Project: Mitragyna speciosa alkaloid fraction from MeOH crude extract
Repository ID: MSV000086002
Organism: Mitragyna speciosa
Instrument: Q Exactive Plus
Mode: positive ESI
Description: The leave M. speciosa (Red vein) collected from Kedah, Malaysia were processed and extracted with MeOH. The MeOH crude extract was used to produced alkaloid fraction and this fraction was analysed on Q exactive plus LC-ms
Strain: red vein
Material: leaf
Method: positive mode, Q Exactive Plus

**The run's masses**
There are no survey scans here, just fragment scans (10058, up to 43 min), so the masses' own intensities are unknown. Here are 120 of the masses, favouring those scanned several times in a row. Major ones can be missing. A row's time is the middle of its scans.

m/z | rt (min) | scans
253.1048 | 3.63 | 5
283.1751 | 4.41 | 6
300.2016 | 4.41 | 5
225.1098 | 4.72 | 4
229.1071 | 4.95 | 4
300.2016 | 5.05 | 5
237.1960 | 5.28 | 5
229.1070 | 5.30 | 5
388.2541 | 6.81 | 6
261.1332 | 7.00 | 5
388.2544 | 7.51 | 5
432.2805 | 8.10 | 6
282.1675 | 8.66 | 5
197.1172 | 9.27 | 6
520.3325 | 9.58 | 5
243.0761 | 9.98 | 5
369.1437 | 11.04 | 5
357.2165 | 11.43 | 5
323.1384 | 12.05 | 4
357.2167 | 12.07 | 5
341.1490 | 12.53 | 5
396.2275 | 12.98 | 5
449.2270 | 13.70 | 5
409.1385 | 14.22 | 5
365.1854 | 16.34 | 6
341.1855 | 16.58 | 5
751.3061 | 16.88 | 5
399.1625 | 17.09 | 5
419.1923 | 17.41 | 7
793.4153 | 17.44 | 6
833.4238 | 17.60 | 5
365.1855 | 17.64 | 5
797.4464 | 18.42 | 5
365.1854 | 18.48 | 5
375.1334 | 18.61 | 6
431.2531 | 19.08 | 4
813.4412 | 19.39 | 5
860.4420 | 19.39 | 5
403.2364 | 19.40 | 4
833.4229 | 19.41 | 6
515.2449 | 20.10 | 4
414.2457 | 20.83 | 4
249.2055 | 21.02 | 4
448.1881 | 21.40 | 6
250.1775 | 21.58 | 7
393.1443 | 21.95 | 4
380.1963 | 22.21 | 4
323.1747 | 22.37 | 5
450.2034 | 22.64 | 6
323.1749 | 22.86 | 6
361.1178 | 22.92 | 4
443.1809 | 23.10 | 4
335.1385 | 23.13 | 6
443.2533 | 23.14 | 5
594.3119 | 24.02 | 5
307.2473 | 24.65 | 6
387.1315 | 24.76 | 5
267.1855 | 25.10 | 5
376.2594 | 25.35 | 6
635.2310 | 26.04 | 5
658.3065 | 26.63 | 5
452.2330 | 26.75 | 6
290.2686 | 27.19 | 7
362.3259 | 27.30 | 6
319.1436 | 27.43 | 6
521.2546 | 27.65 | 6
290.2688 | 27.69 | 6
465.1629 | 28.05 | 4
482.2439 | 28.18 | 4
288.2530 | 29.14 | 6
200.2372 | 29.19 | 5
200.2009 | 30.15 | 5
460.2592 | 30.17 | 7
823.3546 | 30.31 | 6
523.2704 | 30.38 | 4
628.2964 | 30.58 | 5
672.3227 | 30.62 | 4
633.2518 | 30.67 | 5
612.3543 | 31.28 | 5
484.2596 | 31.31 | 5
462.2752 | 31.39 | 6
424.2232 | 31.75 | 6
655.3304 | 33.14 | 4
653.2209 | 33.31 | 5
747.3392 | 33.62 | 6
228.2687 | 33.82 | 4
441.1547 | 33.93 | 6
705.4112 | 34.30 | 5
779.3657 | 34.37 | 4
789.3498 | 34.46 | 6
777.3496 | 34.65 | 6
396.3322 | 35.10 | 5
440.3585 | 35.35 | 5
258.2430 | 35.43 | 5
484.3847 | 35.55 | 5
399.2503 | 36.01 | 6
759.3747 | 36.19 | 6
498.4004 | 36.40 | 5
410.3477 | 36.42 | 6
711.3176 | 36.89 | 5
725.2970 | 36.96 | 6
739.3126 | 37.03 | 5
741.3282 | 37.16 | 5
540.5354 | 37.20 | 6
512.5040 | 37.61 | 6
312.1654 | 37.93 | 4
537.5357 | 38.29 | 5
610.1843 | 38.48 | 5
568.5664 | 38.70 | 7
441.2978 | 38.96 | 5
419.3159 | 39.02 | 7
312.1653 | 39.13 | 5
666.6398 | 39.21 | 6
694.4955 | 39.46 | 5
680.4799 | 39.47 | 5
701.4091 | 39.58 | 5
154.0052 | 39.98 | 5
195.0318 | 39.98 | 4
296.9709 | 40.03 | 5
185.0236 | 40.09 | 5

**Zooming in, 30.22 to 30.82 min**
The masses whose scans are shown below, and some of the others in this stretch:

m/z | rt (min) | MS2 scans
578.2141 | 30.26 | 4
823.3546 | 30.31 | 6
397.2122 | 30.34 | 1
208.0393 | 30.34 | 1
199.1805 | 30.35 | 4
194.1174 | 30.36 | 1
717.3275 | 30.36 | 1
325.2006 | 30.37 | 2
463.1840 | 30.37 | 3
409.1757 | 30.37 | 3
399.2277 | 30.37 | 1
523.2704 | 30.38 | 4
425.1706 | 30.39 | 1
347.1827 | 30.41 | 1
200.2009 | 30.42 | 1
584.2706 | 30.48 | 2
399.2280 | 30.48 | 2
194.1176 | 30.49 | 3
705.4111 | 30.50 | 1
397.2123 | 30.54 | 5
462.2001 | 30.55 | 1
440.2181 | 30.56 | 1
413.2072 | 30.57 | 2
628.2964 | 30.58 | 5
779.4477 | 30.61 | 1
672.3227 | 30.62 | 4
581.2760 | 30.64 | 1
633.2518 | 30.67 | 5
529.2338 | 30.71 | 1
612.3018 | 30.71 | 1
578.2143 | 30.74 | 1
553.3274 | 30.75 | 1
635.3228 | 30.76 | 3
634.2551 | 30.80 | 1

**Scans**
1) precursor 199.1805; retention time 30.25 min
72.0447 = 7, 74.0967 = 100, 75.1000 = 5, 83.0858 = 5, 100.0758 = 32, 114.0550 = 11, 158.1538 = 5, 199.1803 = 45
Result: C11H23N2O+; most likely C11H22N2O as [M+H]+. No structure assigned. Confidence 0.94. Likely class: Organic carbonic acids and derivatives.
Candidates for C11H22N2O [M+H]+, with the chance of each:
- 3-cyclohexyl-1,1-diethylurea, CCN(CC)C(=O)NC1CCCCC1, p=0.20
- none of these, p=0.80
Fragment ions:
- 72.0447 C3H6NO+ loss of C8H17N
- 74.0967 C4H12N+ loss of C7H11NO
- 83.0858 C6H11+ loss of C5H12N2O
- 100.0758 C5H10NO+ loss of C6H13N
- 158.1538 C9H20NO+ loss of C2H3N
- 199.1803 C11H23N2O+ precursor

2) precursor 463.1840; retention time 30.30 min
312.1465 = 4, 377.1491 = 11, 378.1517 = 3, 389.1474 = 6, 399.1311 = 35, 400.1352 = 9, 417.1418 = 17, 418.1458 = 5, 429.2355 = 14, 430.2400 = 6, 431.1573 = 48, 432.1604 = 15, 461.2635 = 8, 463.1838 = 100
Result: The ion is C24H28N2NaO6+. This ion alone may not settle the call. Confidence 0.92.
Fragment ions:
- 389.1474 C21H22N2NaO4+ loss of C3H6O2
- 417.1418 C22H22N2NaO5+ loss of C2H6O
- 431.1573 C23H24N2NaO5+ loss of CH4O
- 463.1838 C24H28N2NaO6+ precursor

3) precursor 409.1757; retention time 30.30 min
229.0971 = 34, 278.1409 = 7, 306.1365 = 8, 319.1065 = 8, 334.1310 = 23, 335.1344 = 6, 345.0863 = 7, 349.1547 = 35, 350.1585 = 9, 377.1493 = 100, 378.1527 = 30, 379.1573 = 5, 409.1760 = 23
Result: C23H25N2O5+; most likely C23H24N2O5 as [M+H]+. No structure assigned. Confidence 0.85.
Fragment ions:
- 229.0971 C13H13N2O2+ loss of C10H12O3
- 319.1065 C19H15N2O3+ loss of C4H10O2
- 334.1310 C20H18N2O3+•
- 349.1547 C21H21N2O3+ loss of C2H4O2
- 377.1493 C22H21N2O4+ loss of CH4O
- 409.1760 C23H25N2O5+ precursor

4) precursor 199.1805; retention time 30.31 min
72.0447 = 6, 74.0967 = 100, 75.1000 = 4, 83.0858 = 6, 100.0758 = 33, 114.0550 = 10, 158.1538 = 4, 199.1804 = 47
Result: C11H23N2O+; most likely C11H22N2O as [M+H]+. No structure assigned. Confidence 0.94. Likely class: Organic carbonic acids and derivatives.
Candidates for C11H22N2O [M+H]+, with the chance of each:
- 3-cyclohexyl-1,1-diethylurea, CCN(CC)C(=O)NC1CCCCC1, p=0.20
- none of these, p=0.80
Fragment ions:
- 72.0447 C3H6NO+ loss of C8H17N
- 74.0967 C4H12N+ loss of C7H11NO
- 83.0858 C6H11+ loss of C5H12N2O
- 100.0758 C5H10NO+ loss of C6H13N
- 199.1804 C11H23N2O+ precursor

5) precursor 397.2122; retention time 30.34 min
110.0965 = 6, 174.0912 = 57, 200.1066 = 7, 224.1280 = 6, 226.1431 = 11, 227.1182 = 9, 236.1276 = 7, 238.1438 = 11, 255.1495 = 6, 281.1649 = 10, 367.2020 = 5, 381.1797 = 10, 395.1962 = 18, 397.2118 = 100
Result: C23H29N2O4+; most likely C23H28N2O4 as [M+H]+. No structure assigned. Confidence 0.94.
Candidates for C23H28N2O4 [M+H]+, with the chance of each:
- Paynantheine, C=CC1CN2CCc3c([nH]c4cccc(OC)c34)C2CC1C(=COC)C(=O)OC, p=0.46
- none of these, p=0.54
Fragment ions:
- 110.0965 C7H12N+
- 174.0912 C11H12NO+
- 200.1066 C13H14NO+ loss of C10H15NO3
- 224.1280 C12H18NO3+ loss of C11H11NO
- 226.1431 C12H20NO3+ loss of C11H9NO
- 227.1182 C14H15N2O+ loss of C9H14O3
- 236.1276 C13H18NO3+ loss of C10H11NO
- 238.1438 C13H20NO3+ loss of C10H9NO
- 255.1495 C16H19N2O+ loss of C7H10O3
- 281.1649 C18H21N2O+ loss of C5H8O3
- 367.2020 C22H27N2O3+ loss of CH2O
- 381.1797 C22H25N2O4+ loss of CH4
- 397.2118 C23H29N2O4+ precursor

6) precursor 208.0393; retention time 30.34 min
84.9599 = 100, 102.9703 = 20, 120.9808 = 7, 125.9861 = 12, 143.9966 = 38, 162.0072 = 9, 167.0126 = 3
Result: Reads as calcium adduct ion (CaC7H10N3O2+). Confidence 0.80.

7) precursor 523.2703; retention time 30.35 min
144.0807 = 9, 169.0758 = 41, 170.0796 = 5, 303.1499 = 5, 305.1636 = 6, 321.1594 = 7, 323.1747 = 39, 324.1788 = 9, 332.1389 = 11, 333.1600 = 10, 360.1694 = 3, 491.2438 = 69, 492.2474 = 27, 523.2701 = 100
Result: C32H35N4O3+; most likely C32H34N4O3 as [M+H]+. No structure assigned. Confidence 0.85.
Fragment ions:
- 144.0807 C10H10N+
- 169.0758 C11H9N2+
- 303.1499 C20H19N2O+
- 305.1636 C20H21N2O+
- 321.1594 C20H21N2O2+
- 323.1747 C20H23N2O2+
- 332.1389 C20H18N3O2+ loss of C12H17NO
- 333.1600 C21H21N2O2+ loss of C11H14N2O
- 360.1694 C22H22N3O2+ loss of C10H13NO
- 491.2438 C31H31N4O2+ loss of CH4O
- 523.2701 C32H35N4O3+ precursor

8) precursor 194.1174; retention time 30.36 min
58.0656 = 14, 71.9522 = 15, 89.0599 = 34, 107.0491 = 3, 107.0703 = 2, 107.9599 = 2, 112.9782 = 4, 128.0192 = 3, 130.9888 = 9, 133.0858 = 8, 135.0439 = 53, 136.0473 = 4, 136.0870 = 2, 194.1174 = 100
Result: The ion is C11H16NO2+. Confidence 1.00.
Candidates for C11H16NO2 [M]+, with the chance of each:
- (4-carboxyphenyl)methyl-trimethylazanium, C[N+](C)(C)Cc1ccc(C(=O)O)cc1, p=0.23
- none of these, p=0.77
Fragment ions:
- 58.0656 C3H8N+ loss of C8H8O2
- 107.0491 C7H7O+ loss of C4H9NO
- 135.0439 C8H7O2+ loss of C3H9N
- 194.1174 C11H16NO2+ precursor

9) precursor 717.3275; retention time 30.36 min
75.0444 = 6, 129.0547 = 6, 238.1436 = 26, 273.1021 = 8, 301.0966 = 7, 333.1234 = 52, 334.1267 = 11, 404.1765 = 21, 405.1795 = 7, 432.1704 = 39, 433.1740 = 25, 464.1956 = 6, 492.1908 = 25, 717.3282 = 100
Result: Small ions: 75.0444 C3H7O2+.

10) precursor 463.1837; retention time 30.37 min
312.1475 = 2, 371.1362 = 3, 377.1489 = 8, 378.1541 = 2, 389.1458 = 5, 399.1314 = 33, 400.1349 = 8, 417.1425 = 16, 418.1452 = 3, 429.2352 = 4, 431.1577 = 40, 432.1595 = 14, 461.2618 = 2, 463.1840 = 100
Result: The ion is C24H28N2NaO6+. This ion alone may not settle the call. Confidence 0.92.
Fragment ions:
- 371.1362 C21H20N2NaO3+ loss of C3H8O3
- 389.1458 C21H22N2NaO4+ loss of C3H6O2
- 417.1425 C22H22N2NaO5+ loss of C2H6O
- 431.1577 C23H24N2NaO5+ loss of CH4O
- 463.1840 C24H28N2NaO6+ precursor

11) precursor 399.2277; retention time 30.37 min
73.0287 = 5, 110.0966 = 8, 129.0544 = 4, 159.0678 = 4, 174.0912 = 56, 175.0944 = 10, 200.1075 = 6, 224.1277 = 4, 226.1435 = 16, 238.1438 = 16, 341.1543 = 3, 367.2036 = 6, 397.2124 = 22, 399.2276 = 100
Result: Tentative: Mitragynine (C23H30N2O4, [M+H]+), CCC1CN2CCc3c([nH]c4cccc(OC)c34)C2CC1C(=COC)C(=O)OC, or a close isomer. Class: Corynanthean-type alkaloids.
Fragment ions:
- 110.0966 C7H12N+
- 129.0544 C6H9O3+
- 174.0912 C11H12NO+
- 200.1075 C13H14NO+ loss of C10H17NO3
- 226.1435 C12H20NO3+ loss of C11H11NO
- 238.1438 C13H20NO3+ loss of C10H11NO
- 367.2036 C22H27N2O3+ loss of CH4O
- 399.2276 C23H31N2O4+ precursor

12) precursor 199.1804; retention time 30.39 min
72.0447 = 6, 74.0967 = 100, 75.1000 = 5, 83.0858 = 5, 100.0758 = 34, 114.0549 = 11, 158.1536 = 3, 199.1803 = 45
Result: C11H23N2O+; most likely C11H22N2O as [M+H]+. No structure assigned. Confidence 0.94.
Candidates for C11H22N2O [M+H]+, with the chance of each:
- 3-cyclohexyl-1,1-diethylurea, CCN(CC)C(=O)NC1CCCCC1, p=0.20
- none of these, p=0.80
Fragment ions:
- 72.0447 C3H6NO+ loss of C8H17N
- 74.0967 C4H12N+ loss of C7H11NO
- 83.0858 C6H11+ loss of C5H12N2O
- 100.0758 C5H10NO+ loss of C6H13N
- 199.1803 C11H23N2O+ precursor

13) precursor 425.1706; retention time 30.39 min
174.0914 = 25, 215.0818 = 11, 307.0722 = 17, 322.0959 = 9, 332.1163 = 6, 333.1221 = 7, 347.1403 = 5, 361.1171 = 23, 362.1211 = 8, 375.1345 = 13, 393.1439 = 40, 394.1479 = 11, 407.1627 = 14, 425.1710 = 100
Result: C23H25N2O6+; most likely C23H24N2O6 as [M+H]+. No structure assigned. Confidence 0.92.
Candidates for C23H24N2O6 [M+H]+, with the chance of each:
- COC(=O)C1=CC2(O)C=CCN3CCC4(C3=O)c3ccccc3N(C(=O)OC)C14CC2, p=0.12
- COC(=O)c1cc(-c2c(OC)cccc2OC)n(-c2ccc(C(=O)O)cc2C(C)C)n1, p=0.04
- none of these, p=0.84
Fragment ions:
- 174.0914 C11H12NO+
- 215.0818 C12H11N2O2+
- 307.0722 C17H11N2O4+ loss of C6H14O2
- 322.0959 C18H14N2O4+•
- 332.1163 C20H16N2O3+•
- 333.1221 C20H17N2O3+ loss of C3H8O3
- 347.1403 C21H19N2O3+ loss of C2H6O3
- 361.1171 C21H17N2O4+
- 375.1345 C22H19N2O4+
- 393.1439 C22H21N2O5+ loss of CH4O
- 407.1627 C23H23N2O5+ loss of H2O
- 425.1710 C23H25N2O6+ precursor

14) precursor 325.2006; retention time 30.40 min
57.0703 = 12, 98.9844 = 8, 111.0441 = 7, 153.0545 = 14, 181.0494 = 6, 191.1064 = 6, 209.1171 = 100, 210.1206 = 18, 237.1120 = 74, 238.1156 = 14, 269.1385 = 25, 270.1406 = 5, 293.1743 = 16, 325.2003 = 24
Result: C18H29O5+; most likely C18H28O5 as [M+H]+. No structure assigned. Confidence 0.82.
Fragment ions:
- 57.0703 C4H9+
- 111.0441 C6H7O2+
- 153.0545 C8H9O3+ loss of C10H20O2
- 181.0494 C9H9O4+ loss of C9H20O
- 191.1064 C12H15O2+ loss of C6H14O3
- 209.1171 C12H17O3+ loss of C6H12O2
- 237.1120 C13H17O4+ loss of C5H12O
- 269.1385 C14H21O5+ loss of C4H8
- 293.1743 C17H25O4+ loss of CH4O
- 325.2003 C18H29O5+ precursor

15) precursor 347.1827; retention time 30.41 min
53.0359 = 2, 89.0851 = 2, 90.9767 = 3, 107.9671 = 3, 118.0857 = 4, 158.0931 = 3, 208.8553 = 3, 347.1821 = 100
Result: Elutes with scan 14, and together they fit one molecule, C18H28O5, as [M+H]+ there and [M+Na]+ here. So this ion is probably C18H28NaO5+.

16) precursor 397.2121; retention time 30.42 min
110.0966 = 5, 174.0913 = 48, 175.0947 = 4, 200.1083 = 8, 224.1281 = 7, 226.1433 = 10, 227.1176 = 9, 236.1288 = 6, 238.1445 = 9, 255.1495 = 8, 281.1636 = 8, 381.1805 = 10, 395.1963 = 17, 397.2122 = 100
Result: C23H29N2O4+; most likely C23H28N2O4 as [M+H]+. No structure assigned. Confidence 0.94.
Candidates for C23H28N2O4 [M+H]+, with the chance of each:
- Paynantheine, C=CC1CN2CCc3c([nH]c4cccc(OC)c34)C2CC1C(=COC)C(=O)OC, p=0.46
- none of these, p=0.54
Fragment ions:
- 110.0966 C7H12N+
- 174.0913 C11H12NO+
- 200.1083 C13H14NO+ loss of C10H15NO3
- 224.1281 C12H18NO3+ loss of C11H11NO
- 226.1433 C12H20NO3+ loss of C11H9NO
- 227.1176 C14H15N2O+ loss of C9H14O3
- 236.1288 C13H18NO3+ loss of C10H11NO
- 238.1445 C13H20NO3+ loss of C10H9NO
- 255.1495 C16H19N2O+ loss of C7H10O3
- 281.1636 C18H21N2O+ loss of C5H8O3
- 381.1805 C22H25N2O4+ loss of CH4
- 397.2122 C23H29N2O4+ precursor

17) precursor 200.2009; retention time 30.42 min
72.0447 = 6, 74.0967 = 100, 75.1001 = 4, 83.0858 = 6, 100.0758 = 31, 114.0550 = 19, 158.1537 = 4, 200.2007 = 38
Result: C12H26NO+; most likely C12H25NO as [M+H]+. No structure assigned. Confidence 0.99.
Fragment ions:
- 72.0447 C3H6NO+ loss of C9H20
- 74.0967 C4H12N+ loss of C8H14O
- 83.0858 C6H11+ loss of C6H15NO
- 100.0758 C5H10NO+ loss of C7H16
- 200.2007 C12H26NO+ precursor

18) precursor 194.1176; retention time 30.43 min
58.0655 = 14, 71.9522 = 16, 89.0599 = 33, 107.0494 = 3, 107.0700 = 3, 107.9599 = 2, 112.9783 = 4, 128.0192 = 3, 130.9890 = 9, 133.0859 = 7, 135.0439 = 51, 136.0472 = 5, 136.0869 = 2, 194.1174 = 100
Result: The ion is C11H16NO2+. Confidence 1.00.
Candidates for C11H16NO2 [M]+, with the chance of each:
- (4-carboxyphenyl)methyl-trimethylazanium, C[N+](C)(C)Cc1ccc(C(=O)O)cc1, p=0.23
- none of these, p=0.77
Fragment ions:
- 58.0655 C3H8N+ loss of C8H8O2
- 107.0494 C7H7O+ loss of C4H9NO
- 135.0439 C8H7O2+ loss of C3H9N
- 194.1174 C11H16NO2+ precursor

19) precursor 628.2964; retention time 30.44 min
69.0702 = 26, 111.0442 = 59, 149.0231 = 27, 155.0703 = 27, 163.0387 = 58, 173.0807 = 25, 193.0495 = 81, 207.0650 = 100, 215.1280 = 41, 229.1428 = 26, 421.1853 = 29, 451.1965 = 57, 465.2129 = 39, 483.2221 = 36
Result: C30H46NO13+; most likely C30H42O13 as [M+NH4]+. No structure assigned. Confidence 0.98. Likely class: Carboxylic acids and derivatives.
Fragment ions:
- 69.0702 C5H9+
- 111.0442 C6H7O2+
- 149.0231 C8H5O3+
- 155.0703 C8H11O3+
- 163.0387 C9H7O3+
- 173.0807 C8H13O4+
- 193.0495 C10H9O4+
- 207.0650 C11H11O4+
- 215.1280 C11H19O4+
- 229.1428 C12H21O4+
- 421.1853 C22H29O8+
- 451.1965 C23H31O9+ loss of C7H15NO4
- 465.2129 C24H33O9+ loss of C6H13NO4
- 483.2221 C24H35O10+ loss of C6H11NO3

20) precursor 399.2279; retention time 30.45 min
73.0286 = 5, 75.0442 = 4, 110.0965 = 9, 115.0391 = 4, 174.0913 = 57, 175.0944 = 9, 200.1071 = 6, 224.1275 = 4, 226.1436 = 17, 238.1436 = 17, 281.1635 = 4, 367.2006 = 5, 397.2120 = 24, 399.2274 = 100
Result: C23H30N2O4, [M+H]+: Mitragynine or an isomer (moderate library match). C1C(CC)C(C(=COC)C(=O)OC)CC2c3[nH]c4cccc(OC)c4c3CCN12. Class: Corynanthean-type alkaloids.
Fragment ions:
- 110.0965 C7H12N+
- 174.0913 C11H12NO+
- 200.1071 C13H14NO+ loss of C10H17NO3
- 226.1436 C12H20NO3+ loss of C11H11NO
- 238.1436 C13H20NO3+ loss of C10H11NO
- 367.2006 C22H27N2O3+ loss of CH4O
- 399.2274 C23H31N2O4+ precursor

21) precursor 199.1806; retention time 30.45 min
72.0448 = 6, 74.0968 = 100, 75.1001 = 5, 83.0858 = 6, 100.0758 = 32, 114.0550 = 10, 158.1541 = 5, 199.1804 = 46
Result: C11H23N2O+; most likely C11H22N2O as [M+H]+. No structure assigned. Confidence 0.94.
Candidates for C11H22N2O [M+H]+, with the chance of each:
- 3-cyclohexyl-1,1-diethylurea, CCN(CC)C(=O)NC1CCCCC1, p=0.20
- none of these, p=0.80
Fragment ions:
- 72.0448 C3H6NO+ loss of C8H17N
- 74.0968 C4H12N+ loss of C7H11NO
- 83.0858 C6H11+ loss of C5H12N2O
- 100.0758 C5H10NO+ loss of C6H13N
- 158.1541 C9H20NO+ loss of C2H3N
- 199.1804 C11H23N2O+ precursor

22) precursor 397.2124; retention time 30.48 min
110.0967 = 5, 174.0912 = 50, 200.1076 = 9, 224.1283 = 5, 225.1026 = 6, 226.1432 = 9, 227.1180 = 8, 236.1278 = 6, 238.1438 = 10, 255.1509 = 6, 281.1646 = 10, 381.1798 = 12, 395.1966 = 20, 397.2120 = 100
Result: C23H29N2O4+; most likely C23H28N2O4 as [M+H]+. No structure assigned. Confidence 0.93.
Candidates for C23H28N2O4 [M+H]+, with the chance of each:
- Paynantheine, C=CC1CN2CCc3c([nH]c4cccc(OC)c34)C2CC1C(=COC)C(=O)OC, p=0.45
- none of these, p=0.55
Fragment ions:
- 110.0967 C7H12N+
- 174.0912 C11H12NO+
- 200.1076 C13H14NO+ loss of C10H15NO3
- 224.1283 C12H18NO3+ loss of C11H11NO
- 225.1026 C14H13N2O+ loss of C9H16O3
- 226.1432 C12H20NO3+ loss of C11H9NO
- 227.1180 C14H15N2O+ loss of C9H14O3
- 236.1278 C13H18NO3+ loss of C10H11NO
- 238.1438 C13H20NO3+ loss of C10H9NO
- 255.1509 C16H19N2O+ loss of C7H10O3
- 281.1646 C18H21N2O+ loss of C5H8O3
- 381.1798 C22H25N2O4+ loss of CH4
- 397.2120 C23H29N2O4+ precursor

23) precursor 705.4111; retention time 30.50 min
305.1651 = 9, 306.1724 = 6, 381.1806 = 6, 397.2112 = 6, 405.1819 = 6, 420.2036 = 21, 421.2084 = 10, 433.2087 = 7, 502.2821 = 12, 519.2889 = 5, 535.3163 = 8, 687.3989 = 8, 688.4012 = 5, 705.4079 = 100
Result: Precursor loses H2O to 687.3989. Ranked ion formulas (unconfirmed): C41H57N2O8+ 0.58; C39H58N2NaO8+ 0.15. If right, neutral C41H56N2O8, [M+H]+. Under C41H57N2O8+: fragment formulas: 687.3989 C41H55N2O7+, 535.3163 C32H43N2O5+, 502.2821 C28H40NO7+, 420.2036 C22H30NO7+, 405.1819 C24H25N2O4+, 397.2112 C23H29N2O4+, 381.1806 C22H25N2O4+, 305.1651 C20H21N2O+.

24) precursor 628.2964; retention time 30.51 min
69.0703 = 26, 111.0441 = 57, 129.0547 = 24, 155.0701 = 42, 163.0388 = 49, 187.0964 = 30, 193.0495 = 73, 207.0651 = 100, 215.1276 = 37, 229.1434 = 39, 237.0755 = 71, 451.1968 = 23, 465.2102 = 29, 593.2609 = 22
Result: C30H46NO13+; most likely C30H42O13 as [M+NH4]+. No structure assigned. Confidence 0.98. Likely class: Carboxylic acids and derivatives.
Fragment ions:
- 69.0703 C5H9+
- 111.0441 C6H7O2+
- 129.0547 C6H9O3+
- 155.0701 C8H11O3+
- 163.0388 C9H7O3+
- 187.0964 C9H15O4+
- 193.0495 C10H9O4+
- 207.0651 C11H11O4+
- 215.1276 C11H19O4+
- 229.1434 C12H21O4+
- 237.0755 C12H13O5+
- 451.1968 C23H31O9+ loss of C7H15NO4
- 465.2102 C24H33O9+ loss of C6H13NO4
- 593.2609 C30H41O12+ loss of H2O + NH3

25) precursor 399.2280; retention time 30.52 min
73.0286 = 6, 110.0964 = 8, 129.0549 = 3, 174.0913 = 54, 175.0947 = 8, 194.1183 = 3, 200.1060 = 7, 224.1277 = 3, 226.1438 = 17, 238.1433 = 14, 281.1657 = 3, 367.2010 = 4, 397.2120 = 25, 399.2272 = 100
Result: Tentative: Mitragynine (C23H30N2O4, [M+H]+), CCC1CN2CCc3c([nH]c4cccc(OC)c34)C2CC1C(=COC)C(=O)OC, or a close isomer.
Fragment ions:
- 110.0964 C7H12N+
- 129.0549 C6H9O3+
- 174.0913 C11H12NO+
- 194.1183 C11H16NO2+
- 200.1060 C13H14NO+ loss of C10H17NO3
- 226.1438 C12H20NO3+ loss of C11H11NO
- 238.1433 C13H20NO3+ loss of C10H11NO
- 367.2010 C22H27N2O3+ loss of CH4O
- 399.2272 C23H31N2O4+ precursor

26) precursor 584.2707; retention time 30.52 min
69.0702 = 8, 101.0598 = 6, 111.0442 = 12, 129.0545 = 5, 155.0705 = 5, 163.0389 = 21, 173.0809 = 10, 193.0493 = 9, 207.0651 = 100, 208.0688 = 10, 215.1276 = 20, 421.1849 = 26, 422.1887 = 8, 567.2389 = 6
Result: Tentative composition C28H42NO12+. Confidence 0.81.
Fragment ions:
- 69.0702 C5H9+
- 101.0598 C5H9O2+
- 111.0442 C6H7O2+
- 129.0545 C6H9O3+
- 155.0705 C8H11O3+
- 163.0389 C9H7O3+
- 173.0809 C8H13O4+
- 193.0493 C10H9O4+
- 207.0651 C11H11O4+
- 215.1276 C11H19O4+
- 421.1849 C22H29O8+ loss of C6H13NO4

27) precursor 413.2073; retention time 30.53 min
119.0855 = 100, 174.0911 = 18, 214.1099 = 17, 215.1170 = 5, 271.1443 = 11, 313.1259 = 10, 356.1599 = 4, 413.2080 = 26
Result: Tentative composition C23H29N2O5+. This ion alone may not settle the call. Confidence 0.80.
Fragment ions:
- 119.0855 C9H11+
- 174.0911 C11H12NO+
- 214.1099 C13H14N2O+•
- 215.1170 C13H15N2O+ loss of C10H14O4
- 271.1443 C16H19N2O2+ loss of C7H10O3
- 413.2080 C23H29N2O5+ precursor

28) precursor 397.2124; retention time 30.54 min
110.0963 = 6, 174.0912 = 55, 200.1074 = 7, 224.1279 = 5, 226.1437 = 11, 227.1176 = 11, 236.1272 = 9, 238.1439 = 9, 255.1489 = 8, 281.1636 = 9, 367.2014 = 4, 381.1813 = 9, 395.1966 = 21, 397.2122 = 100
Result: C23H29N2O4+; most likely C23H28N2O4 as [M+H]+. No structure assigned. Confidence 0.94.
Candidates for C23H28N2O4 [M+H]+, with the chance of each:
- Paynantheine, C=CC1CN2CCc3c([nH]c4cccc(OC)c34)C2CC1C(=COC)C(=O)OC, p=0.46
- none of these, p=0.54
Fragment ions:
- 110.0963 C7H12N+
- 174.0912 C11H12NO+
- 200.1074 C13H14NO+ loss of C10H15NO3
- 224.1279 C12H18NO3+ loss of C11H11NO
- 226.1437 C12H20NO3+ loss of C11H9NO
- 227.1176 C14H15N2O+ loss of C9H14O3
- 236.1272 C13H18NO3+ loss of C10H11NO
- 238.1439 C13H20NO3+ loss of C10H9NO
- 255.1489 C16H19N2O+ loss of C7H10O3
- 281.1636 C18H21N2O+ loss of C5H8O3
- 367.2014 C22H27N2O3+ loss of CH2O
- 381.1813 C22H25N2O4+ loss of CH4
- 397.2122 C23H29N2O4+ precursor

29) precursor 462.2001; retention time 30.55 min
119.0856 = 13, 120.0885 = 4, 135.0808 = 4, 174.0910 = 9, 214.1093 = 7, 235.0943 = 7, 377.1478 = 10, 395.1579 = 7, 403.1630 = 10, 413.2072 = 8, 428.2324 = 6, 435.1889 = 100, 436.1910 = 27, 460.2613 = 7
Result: Tentative composition C24H29N3NaO5+. This ion alone may not settle the call. Confidence 0.72.
Fragment ions:
- 119.0856 C9H11+
- 174.0910 C11H12NO+
- 235.0943 C11H16NaO4+
- 395.1579 C20H24N2NaO5+ loss of C4H5N
- 413.2072 C23H29N2O5+ loss of CNNa
- 435.1889 C23H28N2NaO5+ loss of HCN

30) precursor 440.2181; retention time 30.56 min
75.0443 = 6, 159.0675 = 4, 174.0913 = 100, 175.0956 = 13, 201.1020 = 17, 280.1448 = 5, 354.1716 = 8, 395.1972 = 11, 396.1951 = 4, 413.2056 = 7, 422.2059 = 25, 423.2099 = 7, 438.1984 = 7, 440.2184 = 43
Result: Tentative composition C24H30N3O5+. Confidence 0.73.
Fragment ions:
- 75.0443 C3H7O2+
- 174.0913 C11H12NO+
- 201.1020 C12H13N2O+
- 280.1448 C17H18N3O+ loss of C7H12O4
- 354.1716 C21H24NO4+ loss of C3H6N2O
- 395.1972 C23H27N2O4+ loss of CH3NO
- 413.2056 C23H29N2O5+ loss of HCN
- 422.2059 C24H28N3O4+ loss of H2O
- 440.2184 C24H30N3O5+ precursor

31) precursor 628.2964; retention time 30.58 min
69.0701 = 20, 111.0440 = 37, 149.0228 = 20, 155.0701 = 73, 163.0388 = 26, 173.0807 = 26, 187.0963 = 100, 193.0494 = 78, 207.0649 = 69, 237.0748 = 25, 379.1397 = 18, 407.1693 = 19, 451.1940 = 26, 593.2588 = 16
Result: C30H46NO13+; most likely C30H42O13 as [M+NH4]+. No structure assigned. Confidence 0.98.
Fragment ions:
- 69.0701 C5H9+
- 111.0440 C6H7O2+
- 149.0228 C8H5O3+
- 155.0701 C8H11O3+
- 163.0388 C9H7O3+
- 173.0807 C8H13O4+
- 187.0963 C9H15O4+
- 193.0494 C10H9O4+
- 207.0649 C11H11O4+
- 237.0748 C12H13O5+
- 379.1397 C19H23O8+
- 407.1693 C21H27O8+
- 451.1940 C23H31O9+ loss of C7H15NO4
- 593.2588 C30H41O12+ loss of H2O + NH3

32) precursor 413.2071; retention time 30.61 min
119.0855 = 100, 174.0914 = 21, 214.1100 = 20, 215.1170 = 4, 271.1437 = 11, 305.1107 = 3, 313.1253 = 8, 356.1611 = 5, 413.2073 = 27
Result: The ion is C23H29N2O5+. This ion alone may not settle the call. Confidence 0.90.
Fragment ions:
- 119.0855 C9H11+
- 174.0914 C11H12NO+
- 214.1100 C13H14N2O+•
- 215.1170 C13H15N2O+ loss of C10H14O4
- 271.1437 C16H19N2O2+ loss of C7H10O3
- 413.2073 C23H29N2O5+ precursor

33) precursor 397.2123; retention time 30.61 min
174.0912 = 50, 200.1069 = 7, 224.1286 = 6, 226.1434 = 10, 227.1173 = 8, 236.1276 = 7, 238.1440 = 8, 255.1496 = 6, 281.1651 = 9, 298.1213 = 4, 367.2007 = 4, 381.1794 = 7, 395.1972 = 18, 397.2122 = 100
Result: C23H29N2O4+; most likely C23H28N2O4 as [M+H]+. No structure assigned. Confidence 0.94.
Candidates for C23H28N2O4 [M+H]+, with the chance of each:
- Paynantheine, C=CC1CN2CCc3c([nH]c4cccc(OC)c34)C2CC1C(=COC)C(=O)OC, p=0.46
- none of these, p=0.54
Fragment ions:
- 174.0912 C11H12NO+
- 200.1069 C13H14NO+ loss of C10H15NO3
- 224.1286 C12H18NO3+ loss of C11H11NO
- 226.1434 C12H20NO3+ loss of C11H9NO
- 227.1173 C14H15N2O+ loss of C9H14O3
- 236.1276 C13H18NO3+ loss of C10H11NO
- 238.1440 C13H20NO3+ loss of C10H9NO
- 255.1496 C16H19N2O+ loss of C7H10O3
- 281.1651 C18H21N2O+ loss of C5H8O3
- 298.1213 C21H16NO+
- 367.2007 C22H27N2O3+ loss of CH2O
- 381.1794 C22H25N2O4+ loss of CH4
- 397.2122 C23H29N2O4+ precursor

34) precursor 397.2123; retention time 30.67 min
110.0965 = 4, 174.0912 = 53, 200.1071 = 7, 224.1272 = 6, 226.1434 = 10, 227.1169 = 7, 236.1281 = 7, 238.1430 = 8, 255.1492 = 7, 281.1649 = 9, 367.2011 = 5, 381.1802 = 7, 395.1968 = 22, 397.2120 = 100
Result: C23H29N2O4+; most likely C23H28N2O4 as [M+H]+. No structure assigned. Confidence 0.95.
Candidates for C23H28N2O4 [M+H]+, with the chance of each:
- Paynantheine, C=CC1CN2CCc3c([nH]c4cccc(OC)c34)C2CC1C(=COC)C(=O)OC, p=0.46
- none of these, p=0.54
Fragment ions:
- 110.0965 C7H12N+
- 174.0912 C11H12NO+
- 200.1071 C13H14NO+ loss of C10H15NO3
- 224.1272 C12H18NO3+ loss of C11H11NO
- 226.1434 C12H20NO3+ loss of C11H9NO
- 227.1169 C14H15N2O+ loss of C9H14O3
- 236.1281 C13H18NO3+ loss of C10H11NO
- 238.1430 C13H20NO3+ loss of C10H9NO
- 255.1492 C16H19N2O+ loss of C7H10O3
- 281.1649 C18H21N2O+ loss of C5H8O3
- 367.2011 C22H27N2O3+ loss of CH2O
- 381.1802 C22H25N2O4+ loss of CH4
- 397.2120 C23H29N2O4+ precursor

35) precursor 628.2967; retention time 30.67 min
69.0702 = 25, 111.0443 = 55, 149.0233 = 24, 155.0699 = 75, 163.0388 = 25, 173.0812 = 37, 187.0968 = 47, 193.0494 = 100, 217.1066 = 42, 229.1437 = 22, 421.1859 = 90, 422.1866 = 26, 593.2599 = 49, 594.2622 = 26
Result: C30H46NO13+; most likely C30H42O13 as [M+NH4]+. No structure assigned. Confidence 0.95.
Fragment ions:
- 69.0702 C5H9+
- 111.0443 C6H7O2+
- 149.0233 C8H5O3+
- 155.0699 C8H11O3+
- 163.0388 C9H7O3+
- 173.0812 C8H13O4+
- 187.0968 C9H15O4+
- 193.0494 C10H9O4+
- 217.1066 C10H17O5+
- 229.1437 C12H21O4+
- 421.1859 C22H29O8+
- 593.2599 C30H41O12+ loss of H2O + NH3

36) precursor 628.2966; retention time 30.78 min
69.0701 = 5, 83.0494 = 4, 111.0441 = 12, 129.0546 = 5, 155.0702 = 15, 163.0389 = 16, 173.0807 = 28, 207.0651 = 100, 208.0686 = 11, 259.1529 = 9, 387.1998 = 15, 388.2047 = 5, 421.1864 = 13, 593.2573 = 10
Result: C30H46NO13+; most likely C30H42O13 as [M+NH4]+. No structure assigned. This scan alone may not settle the call. Confidence 0.86.
Fragment ions:
- 69.0701 C5H9+
- 83.0494 C5H7O+
- 111.0441 C6H7O2+
- 129.0546 C6H9O3+
- 155.0702 C8H11O3+
- 163.0389 C9H7O3+
- 173.0807 C8H13O4+
- 207.0651 C11H11O4+
- 259.1529 C13H23O5+
- 387.1998 C19H31O8+
- 421.1864 C22H29O8+
- 593.2573 C30H41O12+ loss of H2O + NH3

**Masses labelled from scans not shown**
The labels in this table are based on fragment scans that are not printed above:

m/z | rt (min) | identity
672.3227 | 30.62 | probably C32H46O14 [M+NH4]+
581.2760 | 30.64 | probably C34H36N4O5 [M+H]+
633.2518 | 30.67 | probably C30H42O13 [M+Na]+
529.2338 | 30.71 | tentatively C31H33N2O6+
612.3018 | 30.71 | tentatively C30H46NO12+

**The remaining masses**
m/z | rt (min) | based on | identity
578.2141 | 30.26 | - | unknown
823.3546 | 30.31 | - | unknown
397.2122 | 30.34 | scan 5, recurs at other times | probably C23H28N2O4 [M+H]+ (perhaps background, or a peak's tail)
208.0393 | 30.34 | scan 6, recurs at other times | probably a calcium adduct ion (perhaps background, or a peak's tail)
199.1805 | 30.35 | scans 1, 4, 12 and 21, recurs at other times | probably C11H22N2O [M+H]+ (perhaps background, or a peak's tail)
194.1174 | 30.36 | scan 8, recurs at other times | C11H16NO2+ (perhaps background, or a peak's tail)
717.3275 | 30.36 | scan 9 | unknown
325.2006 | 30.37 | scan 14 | probably C18H28O5 [M+H]+
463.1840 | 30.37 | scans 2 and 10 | probably C24H28N2NaO6+
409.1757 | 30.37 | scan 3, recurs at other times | probably C23H24N2O5 [M+H]+ (perhaps background, or a peak's tail)
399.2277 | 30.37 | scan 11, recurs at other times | tentatively Mitragynine or an isomer, C23H30N2O4 [M+H]+ (perhaps background, or a peak's tail)
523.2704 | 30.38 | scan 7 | probably C32H34N4O3 [M+H]+
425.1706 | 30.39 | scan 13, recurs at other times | probably C23H24N2O6 [M+H]+ (perhaps background, or a peak's tail)
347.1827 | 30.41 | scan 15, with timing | probably [M+Na]+ of the molecule that gives 325.2006 (C18H28O5)
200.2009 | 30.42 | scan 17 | probably C12H25NO [M+H]+
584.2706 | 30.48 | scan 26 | tentatively C28H42NO12+
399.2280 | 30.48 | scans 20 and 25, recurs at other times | tentatively Mitragynine or an isomer, C23H30N2O4 [M+H]+ (perhaps background, or a peak's tail)
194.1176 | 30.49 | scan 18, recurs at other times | C11H16NO2+ (perhaps background, or a peak's tail)
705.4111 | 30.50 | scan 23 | unknown
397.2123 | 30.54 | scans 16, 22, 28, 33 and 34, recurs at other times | probably C23H28N2O4 [M+H]+ (perhaps background, or a peak's tail)
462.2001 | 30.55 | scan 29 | tentatively C24H29N3NaO5+
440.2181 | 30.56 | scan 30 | tentatively C24H30N3O5+
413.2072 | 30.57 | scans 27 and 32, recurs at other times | tentatively C23H29N2O5+ (perhaps background, or a peak's tail)
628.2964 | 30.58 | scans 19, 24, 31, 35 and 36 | probably C30H42O13 [M+NH4]+
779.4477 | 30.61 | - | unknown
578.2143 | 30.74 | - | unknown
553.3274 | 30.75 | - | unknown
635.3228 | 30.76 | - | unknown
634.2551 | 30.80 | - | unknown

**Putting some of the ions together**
- At 30.37 min, 2 masses probably come from one molecule, C18H28O5: 325.2006 [M+H]+ and 347.1827 [M+Na]+.